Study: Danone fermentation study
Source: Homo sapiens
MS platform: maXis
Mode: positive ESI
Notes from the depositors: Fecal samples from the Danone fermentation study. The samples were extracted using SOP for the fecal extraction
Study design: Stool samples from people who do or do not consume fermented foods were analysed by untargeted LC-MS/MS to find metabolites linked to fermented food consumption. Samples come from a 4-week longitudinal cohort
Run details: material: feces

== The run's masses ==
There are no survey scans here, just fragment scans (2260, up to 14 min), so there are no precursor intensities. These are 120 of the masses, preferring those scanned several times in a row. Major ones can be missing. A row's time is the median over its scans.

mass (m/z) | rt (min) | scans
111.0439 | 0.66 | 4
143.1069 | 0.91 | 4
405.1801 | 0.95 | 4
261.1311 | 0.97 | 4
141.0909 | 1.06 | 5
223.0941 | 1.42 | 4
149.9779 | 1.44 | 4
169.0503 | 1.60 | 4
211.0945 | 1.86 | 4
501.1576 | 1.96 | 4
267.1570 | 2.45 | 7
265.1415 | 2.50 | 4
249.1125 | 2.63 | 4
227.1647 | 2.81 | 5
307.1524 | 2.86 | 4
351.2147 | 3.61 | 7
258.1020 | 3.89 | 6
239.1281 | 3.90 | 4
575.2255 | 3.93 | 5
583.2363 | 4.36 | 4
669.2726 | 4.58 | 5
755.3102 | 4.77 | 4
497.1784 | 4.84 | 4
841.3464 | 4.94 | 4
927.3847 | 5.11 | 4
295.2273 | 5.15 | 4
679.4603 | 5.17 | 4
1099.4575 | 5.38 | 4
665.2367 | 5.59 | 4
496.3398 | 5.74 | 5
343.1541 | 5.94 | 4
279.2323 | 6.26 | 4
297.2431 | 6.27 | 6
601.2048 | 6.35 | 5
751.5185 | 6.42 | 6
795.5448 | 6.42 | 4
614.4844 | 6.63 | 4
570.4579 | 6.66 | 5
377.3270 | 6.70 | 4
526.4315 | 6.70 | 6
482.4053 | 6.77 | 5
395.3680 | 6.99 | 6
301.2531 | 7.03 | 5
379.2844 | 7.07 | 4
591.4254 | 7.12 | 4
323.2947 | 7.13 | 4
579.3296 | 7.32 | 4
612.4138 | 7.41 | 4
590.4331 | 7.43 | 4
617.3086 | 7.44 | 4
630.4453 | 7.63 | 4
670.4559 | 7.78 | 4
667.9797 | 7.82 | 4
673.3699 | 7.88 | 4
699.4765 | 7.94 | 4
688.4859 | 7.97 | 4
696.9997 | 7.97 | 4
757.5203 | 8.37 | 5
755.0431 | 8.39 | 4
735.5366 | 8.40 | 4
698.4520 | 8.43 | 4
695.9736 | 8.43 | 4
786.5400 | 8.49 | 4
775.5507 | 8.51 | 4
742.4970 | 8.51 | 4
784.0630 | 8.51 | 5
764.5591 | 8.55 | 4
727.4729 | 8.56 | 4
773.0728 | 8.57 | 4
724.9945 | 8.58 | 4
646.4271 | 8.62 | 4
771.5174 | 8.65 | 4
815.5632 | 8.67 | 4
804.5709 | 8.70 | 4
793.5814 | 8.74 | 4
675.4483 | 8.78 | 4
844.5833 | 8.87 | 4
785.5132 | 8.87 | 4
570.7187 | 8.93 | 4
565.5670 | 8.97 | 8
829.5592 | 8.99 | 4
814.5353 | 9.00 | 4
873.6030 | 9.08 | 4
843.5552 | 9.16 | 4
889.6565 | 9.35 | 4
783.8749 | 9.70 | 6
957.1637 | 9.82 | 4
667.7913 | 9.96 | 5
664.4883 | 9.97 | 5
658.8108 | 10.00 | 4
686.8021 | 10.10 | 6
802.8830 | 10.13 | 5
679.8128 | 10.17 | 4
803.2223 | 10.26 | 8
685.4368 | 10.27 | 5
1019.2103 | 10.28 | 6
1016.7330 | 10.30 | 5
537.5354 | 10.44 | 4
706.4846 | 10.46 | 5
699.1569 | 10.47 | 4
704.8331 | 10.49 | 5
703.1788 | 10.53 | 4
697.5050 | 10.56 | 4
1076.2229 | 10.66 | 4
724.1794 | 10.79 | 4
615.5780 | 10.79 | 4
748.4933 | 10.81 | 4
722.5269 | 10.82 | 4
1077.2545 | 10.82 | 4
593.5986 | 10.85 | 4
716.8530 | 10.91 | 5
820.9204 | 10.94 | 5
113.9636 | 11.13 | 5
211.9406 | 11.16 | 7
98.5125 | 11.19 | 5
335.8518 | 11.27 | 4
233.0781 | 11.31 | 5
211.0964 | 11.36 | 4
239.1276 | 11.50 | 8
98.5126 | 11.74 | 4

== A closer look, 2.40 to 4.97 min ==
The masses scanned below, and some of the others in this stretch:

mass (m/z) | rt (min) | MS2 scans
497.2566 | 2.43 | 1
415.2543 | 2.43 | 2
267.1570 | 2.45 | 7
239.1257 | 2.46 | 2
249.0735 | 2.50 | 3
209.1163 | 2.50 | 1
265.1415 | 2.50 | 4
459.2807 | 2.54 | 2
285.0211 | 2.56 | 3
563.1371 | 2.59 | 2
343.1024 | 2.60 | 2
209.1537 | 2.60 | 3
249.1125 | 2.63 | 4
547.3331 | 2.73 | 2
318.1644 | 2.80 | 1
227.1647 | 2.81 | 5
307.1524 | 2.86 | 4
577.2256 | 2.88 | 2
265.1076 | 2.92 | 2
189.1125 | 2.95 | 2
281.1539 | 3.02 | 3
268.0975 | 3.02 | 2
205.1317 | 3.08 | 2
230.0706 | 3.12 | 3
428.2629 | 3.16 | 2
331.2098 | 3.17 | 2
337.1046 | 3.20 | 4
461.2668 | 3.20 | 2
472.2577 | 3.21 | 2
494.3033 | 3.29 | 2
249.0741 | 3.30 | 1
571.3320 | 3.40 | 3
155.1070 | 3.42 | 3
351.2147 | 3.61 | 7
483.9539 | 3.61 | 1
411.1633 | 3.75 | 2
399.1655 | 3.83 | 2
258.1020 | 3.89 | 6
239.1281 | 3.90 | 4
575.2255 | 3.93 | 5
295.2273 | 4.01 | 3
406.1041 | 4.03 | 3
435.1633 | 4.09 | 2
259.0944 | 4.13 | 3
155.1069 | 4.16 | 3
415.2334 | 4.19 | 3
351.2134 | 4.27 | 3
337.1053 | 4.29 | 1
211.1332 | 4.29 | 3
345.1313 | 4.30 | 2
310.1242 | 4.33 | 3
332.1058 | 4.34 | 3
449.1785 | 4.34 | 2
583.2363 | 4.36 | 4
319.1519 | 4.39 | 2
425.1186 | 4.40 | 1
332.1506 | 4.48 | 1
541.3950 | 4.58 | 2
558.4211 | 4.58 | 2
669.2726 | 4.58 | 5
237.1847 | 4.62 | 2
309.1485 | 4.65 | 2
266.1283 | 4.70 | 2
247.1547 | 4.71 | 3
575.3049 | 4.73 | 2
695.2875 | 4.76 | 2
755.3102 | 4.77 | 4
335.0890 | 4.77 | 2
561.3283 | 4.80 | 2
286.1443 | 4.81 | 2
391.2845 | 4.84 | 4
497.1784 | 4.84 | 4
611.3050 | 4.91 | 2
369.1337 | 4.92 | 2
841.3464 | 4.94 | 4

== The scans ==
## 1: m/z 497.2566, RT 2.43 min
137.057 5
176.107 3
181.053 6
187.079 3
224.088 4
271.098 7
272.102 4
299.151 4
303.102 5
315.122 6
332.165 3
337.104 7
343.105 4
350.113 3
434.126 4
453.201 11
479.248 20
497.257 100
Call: Mass differences fit H2O to 479.248. No formula scored well. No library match.

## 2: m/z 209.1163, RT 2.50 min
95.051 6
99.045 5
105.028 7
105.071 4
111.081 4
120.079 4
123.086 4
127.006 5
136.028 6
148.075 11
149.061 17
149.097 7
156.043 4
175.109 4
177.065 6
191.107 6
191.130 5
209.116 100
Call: Fragments with one fitting formula: 149.097 C10H13O+, 111.081 C7H11O+, 99.045 C5H7O2+. No formula scored well. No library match.

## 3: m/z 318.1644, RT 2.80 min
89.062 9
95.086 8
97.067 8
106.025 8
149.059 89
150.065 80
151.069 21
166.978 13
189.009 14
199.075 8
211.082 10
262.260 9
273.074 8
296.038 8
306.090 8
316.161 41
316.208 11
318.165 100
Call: Fragments with one fitting formula: 95.086 C7H11+. No formula scored well. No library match.

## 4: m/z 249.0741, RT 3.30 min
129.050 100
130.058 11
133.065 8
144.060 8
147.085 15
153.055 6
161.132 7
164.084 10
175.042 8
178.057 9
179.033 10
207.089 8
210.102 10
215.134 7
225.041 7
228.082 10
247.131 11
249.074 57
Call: Fragments with one fitting formula: 153.055 C8H9O3+. No formula scored well. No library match.

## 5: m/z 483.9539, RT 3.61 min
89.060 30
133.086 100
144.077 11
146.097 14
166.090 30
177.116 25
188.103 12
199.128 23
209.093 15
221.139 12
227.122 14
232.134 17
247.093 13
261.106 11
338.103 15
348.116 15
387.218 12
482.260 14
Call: Fragments with one fitting formula: 133.086 C6H13O3+, 89.060 C4H9O2+. Commonly read as 133.086 (polyethylene glycol unit), 89.060 (polyethylene glycol unit), though other structures fit. No formula scored well. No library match.

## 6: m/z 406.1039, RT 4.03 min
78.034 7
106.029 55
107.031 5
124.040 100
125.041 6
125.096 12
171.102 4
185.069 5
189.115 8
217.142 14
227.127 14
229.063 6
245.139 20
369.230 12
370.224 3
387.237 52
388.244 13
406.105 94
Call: Fragments with one fitting formula: 124.040 C6H6NO2+, 78.034 C5H4N+. No formula scored well. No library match.

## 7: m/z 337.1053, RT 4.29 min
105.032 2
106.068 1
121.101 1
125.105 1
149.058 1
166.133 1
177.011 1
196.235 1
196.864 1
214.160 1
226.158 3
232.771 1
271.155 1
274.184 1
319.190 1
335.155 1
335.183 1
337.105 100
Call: Tentative composition C18H18NaO5+.

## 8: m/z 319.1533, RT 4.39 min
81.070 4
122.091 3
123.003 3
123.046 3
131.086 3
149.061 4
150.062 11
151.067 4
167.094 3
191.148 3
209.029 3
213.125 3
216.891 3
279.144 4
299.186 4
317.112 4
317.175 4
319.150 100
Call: Fragments with one fitting formula: 131.086 C10H11+, 81.070 C6H9+. No formula scored well. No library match.

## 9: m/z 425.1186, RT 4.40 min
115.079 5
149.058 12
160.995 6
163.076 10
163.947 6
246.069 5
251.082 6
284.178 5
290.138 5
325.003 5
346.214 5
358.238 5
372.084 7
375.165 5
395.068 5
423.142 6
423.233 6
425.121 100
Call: Tentative composition C21H22NaO8+. This scan alone may not settle the call.

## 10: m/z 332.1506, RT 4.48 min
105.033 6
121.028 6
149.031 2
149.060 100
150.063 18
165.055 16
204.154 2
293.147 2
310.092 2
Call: [M+NH4]+ of C18H18O5, probably Diethylene glycol dibenzoate, O=C(OCCOCCOC(=O)c1ccccc1)c1ccccc1. This scan alone may not settle the call.
Structure candidates for C18H18O5 [M+NH4]+, most likely first: 76% Diethylene glycol dibenzoate, O=C(OCCOCCOC(=O)c1ccccc1)c1ccccc1; 24% something else

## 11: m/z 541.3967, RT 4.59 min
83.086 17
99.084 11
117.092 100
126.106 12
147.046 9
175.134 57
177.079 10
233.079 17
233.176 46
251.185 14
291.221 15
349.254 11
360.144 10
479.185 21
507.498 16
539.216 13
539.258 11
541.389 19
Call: [M+H]+ of C27H56O10, probably PPG (9), CC(O)COC(C)COC(C)COC(C)COC(C)COC(C)COC(C)COC(C)COC(C)CO.

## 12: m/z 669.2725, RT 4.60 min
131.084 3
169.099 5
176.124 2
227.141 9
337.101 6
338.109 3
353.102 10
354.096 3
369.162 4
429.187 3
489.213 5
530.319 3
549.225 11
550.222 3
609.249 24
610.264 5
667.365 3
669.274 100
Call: Mass differences fit C2H4O2 to 609.249. Tentative composition C30H46NaO15+. This scan alone may not settle the call.

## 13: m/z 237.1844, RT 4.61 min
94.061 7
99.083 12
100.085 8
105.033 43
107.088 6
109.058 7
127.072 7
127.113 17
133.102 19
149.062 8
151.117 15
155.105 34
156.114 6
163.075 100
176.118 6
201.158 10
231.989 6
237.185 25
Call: Ion formula C15H25O2+; adduct and structure open. This scan alone may not settle the call.

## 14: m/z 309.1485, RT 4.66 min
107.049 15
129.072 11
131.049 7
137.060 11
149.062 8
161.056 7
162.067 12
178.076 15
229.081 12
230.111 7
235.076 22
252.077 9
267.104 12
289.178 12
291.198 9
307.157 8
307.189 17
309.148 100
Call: Tentative composition C20H21O3+.

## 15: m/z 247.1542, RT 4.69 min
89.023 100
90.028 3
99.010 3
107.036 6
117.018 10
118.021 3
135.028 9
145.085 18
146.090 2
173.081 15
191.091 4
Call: [M+H]+ of C12H22O5, probably dibutyl (s)-malate, CCCCOC(=O)CC(O)C(=O)OCCCC.
Structure candidates for C12H22O5 [M+H]+, most likely first: 75% dibutyl (s)-malate, CCCCOC(=O)CC(O)C(=O)OCCCC; 25% something else

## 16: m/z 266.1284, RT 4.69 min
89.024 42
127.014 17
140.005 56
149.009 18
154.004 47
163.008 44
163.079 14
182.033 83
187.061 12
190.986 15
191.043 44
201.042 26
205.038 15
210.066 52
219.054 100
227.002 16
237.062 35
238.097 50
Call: Mass differences fit C2H4 to 238.097, C4H8 to 210.066. Fragments with one fitting formula: 89.024 C3H5O3+. No formula scored well. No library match.

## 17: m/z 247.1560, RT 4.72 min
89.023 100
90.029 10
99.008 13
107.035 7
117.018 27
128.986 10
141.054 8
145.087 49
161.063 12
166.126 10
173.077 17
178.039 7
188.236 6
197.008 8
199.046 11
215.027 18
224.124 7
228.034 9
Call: No formula scored well. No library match.

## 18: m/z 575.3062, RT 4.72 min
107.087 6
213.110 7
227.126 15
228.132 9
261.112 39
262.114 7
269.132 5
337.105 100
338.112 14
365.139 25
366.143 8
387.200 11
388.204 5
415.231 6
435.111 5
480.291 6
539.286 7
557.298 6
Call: Tentative composition C28H47O12+. This scan alone may not settle the call. Much of the strong signal is not assigned to this ion.

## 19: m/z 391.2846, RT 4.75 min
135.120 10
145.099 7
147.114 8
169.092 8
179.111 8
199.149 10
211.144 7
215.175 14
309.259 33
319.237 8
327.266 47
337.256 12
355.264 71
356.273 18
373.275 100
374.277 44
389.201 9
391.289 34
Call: Mass differences fit H2O to 373.275, 2 H2O to 355.264. Ion formula C24H39O4+; adduct and structure open. Class: Steroids and steroid derivatives. This scan alone may not settle the call.
Structure candidates for C24H38O4 [M+H]+, most likely first: 9% 12-Ketolithocholic acid, CC(CCC(=O)O)C1CCC2C3CCC4CC(O)CCC4(C)C3CC(=O)C12C; 5% 3beta-Hydroxy-11-oxo-5beta-cholan-24-oic Acid, CC(CCC(=O)O)C1CCC2C3CCC4CC(O)CCC4(C)C3C(=O)CC12C; 3% 7alpha-hydroxy-3-oxo-5beta-cholan-24-oate, CC(CCC(=O)O)C1CCC2C3C(O)CC4CC(=O)CCC4(C)C3CCC12C; 83% something else

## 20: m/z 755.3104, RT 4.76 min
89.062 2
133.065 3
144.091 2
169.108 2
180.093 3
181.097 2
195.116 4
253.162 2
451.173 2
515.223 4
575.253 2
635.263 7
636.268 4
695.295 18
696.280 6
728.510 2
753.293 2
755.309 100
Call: Tentative composition C34H52NaO17+. This scan alone may not settle the call.

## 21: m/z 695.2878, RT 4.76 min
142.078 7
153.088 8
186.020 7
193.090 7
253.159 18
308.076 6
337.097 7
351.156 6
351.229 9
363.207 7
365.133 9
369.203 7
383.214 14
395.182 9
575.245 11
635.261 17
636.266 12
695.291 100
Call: Ion formula C32H48NaO15+; adduct and structure open. This scan alone may not settle the call.

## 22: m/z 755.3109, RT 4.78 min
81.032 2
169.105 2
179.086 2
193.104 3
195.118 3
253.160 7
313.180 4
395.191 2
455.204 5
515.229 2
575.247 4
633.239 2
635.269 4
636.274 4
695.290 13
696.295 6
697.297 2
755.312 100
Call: Mass differences fit C2H4O2 to 695.290, C6H12O6 to 575.247. Tentative composition C34H52NaO17+. This scan alone may not settle the call.

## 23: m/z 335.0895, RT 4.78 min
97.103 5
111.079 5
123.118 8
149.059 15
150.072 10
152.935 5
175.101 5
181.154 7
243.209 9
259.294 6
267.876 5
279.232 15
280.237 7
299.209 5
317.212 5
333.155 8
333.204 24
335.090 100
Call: Ion formula C18H16NaO5+; adduct and structure open. This ion alone may not settle the call.

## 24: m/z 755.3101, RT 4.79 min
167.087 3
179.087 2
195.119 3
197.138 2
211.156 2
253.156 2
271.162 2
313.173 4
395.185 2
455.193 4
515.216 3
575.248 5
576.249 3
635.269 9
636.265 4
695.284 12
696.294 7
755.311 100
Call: Mass differences fit C6H12O6 to 575.248. Tentative composition C34H52NaO17+. This scan alone may not settle the call.

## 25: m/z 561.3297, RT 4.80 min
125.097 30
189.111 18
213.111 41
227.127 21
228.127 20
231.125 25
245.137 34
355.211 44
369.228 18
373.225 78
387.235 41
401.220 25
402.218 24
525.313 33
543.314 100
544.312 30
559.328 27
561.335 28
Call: Fragments: 543.314 C28H47O10+, 387.235 C20H35O7+, 355.211 C19H31O6+, 245.137 C12H21O5+, 213.111 C11H17O4+, 125.097 C8H13O+. Tentative composition C28H49O11+.

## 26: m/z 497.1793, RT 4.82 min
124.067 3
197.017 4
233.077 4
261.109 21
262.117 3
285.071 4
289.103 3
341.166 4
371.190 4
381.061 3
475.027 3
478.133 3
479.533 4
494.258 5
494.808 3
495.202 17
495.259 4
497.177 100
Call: Tentative composition C25H30NaO9+. This scan alone may not settle the call.

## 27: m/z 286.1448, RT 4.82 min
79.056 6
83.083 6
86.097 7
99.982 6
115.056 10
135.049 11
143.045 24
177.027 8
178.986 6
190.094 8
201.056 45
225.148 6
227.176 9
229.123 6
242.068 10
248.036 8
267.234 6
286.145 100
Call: Tentative composition C17H20NO3+.

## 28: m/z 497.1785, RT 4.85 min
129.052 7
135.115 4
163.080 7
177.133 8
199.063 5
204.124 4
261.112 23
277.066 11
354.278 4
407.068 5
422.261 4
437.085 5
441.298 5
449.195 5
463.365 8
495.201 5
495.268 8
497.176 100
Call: Tentative composition C25H30NaO9+. This scan alone may not settle the call.

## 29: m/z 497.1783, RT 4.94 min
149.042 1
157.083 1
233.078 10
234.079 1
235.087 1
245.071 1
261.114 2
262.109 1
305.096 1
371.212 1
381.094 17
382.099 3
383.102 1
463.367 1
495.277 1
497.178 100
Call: Tentative composition C25H30NaO9+. This scan alone may not settle the call.

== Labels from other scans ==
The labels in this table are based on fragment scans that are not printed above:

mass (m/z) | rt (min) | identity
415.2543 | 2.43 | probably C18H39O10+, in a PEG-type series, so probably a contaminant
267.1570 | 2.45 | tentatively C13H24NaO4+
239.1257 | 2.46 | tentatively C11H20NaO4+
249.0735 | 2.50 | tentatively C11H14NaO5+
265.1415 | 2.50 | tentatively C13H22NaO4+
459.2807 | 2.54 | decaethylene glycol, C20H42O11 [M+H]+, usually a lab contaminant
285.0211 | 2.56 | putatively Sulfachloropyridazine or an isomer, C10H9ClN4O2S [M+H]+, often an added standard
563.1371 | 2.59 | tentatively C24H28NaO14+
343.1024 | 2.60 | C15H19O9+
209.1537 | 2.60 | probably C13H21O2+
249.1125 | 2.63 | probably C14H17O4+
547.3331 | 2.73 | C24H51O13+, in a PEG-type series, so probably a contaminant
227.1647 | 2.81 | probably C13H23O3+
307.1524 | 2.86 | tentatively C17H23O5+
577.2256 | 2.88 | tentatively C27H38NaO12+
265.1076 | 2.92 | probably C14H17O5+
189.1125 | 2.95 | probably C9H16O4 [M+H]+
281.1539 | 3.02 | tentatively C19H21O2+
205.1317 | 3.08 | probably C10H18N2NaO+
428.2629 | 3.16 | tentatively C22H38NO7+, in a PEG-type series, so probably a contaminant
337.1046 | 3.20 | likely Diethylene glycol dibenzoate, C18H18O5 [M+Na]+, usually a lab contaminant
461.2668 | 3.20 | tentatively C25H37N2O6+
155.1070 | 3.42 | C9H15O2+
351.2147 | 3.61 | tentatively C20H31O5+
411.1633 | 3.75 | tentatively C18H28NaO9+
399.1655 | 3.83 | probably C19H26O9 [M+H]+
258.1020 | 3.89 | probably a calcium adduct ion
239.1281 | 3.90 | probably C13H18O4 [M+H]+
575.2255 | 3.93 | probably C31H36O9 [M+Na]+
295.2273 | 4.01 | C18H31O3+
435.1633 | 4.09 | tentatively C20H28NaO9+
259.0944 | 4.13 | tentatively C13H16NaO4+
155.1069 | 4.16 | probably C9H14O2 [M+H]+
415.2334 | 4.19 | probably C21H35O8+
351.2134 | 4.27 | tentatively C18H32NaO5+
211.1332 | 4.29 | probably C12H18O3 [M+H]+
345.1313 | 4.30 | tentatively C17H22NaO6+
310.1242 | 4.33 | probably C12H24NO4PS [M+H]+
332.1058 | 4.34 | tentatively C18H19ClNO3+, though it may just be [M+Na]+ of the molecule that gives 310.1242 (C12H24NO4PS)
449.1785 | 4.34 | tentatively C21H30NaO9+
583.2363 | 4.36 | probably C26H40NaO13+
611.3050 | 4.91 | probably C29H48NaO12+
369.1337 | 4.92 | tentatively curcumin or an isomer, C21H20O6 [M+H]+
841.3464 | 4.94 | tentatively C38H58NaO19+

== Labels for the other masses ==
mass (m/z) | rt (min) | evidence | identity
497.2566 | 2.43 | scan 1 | no label
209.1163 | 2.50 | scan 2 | no label
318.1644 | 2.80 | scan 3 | no label
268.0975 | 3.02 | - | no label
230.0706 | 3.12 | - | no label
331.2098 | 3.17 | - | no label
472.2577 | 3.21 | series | probably a PEG-type polymer or detergent, in a series with steps of C2H4O
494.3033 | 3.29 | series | probably a PEG-type polymer or detergent, in a series with steps of C2H4O
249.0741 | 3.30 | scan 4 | no label
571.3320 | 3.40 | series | probably a PEG-type polymer or detergent, in a series with steps of C2H4O
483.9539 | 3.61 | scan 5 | no label
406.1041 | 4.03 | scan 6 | no label
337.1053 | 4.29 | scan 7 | tentatively C18H18NaO5+
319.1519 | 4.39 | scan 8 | no label
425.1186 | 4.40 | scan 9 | tentatively C21H22NaO8+
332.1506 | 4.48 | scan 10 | likely Diethylene glycol dibenzoate, C18H18O5 [M+NH4]+, usually a lab contaminant
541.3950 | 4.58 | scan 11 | likely PPG (9), C27H56O10 [M+H]+, usually a lab contaminant
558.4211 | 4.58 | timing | probably [M+NH4]+ of the molecule that gives 541.3950 (likely PPG (9)), usually a lab contaminant
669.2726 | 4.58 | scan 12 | tentatively C30H46NaO15+
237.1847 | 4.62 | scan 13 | probably C15H25O2+
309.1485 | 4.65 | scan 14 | tentatively C20H21O3+
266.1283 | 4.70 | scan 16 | no label
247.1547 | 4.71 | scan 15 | likely dibutyl (s)-malate, C12H22O5 [M+H]+, usually a lab contaminant
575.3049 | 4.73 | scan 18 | tentatively C28H47O12+ (the spectrum may be mixed)
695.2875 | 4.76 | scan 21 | probably C32H48NaO15+
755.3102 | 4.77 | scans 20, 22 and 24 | tentatively C34H52NaO17+
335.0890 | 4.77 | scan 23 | probably C18H16NaO5+
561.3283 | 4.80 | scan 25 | tentatively C28H49O11+
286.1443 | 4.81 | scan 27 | tentatively C17H20NO3+
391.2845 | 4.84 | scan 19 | probably C24H39O4+
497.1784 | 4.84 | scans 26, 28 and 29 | tentatively C25H30NaO9+

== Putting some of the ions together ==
- At 4.58 min, 2 masses probably come from one molecule, likely PPG (9) (C27H56O10), usually a lab contaminant: 541.3950 [M+H]+ and 558.4211 [M+NH4]+.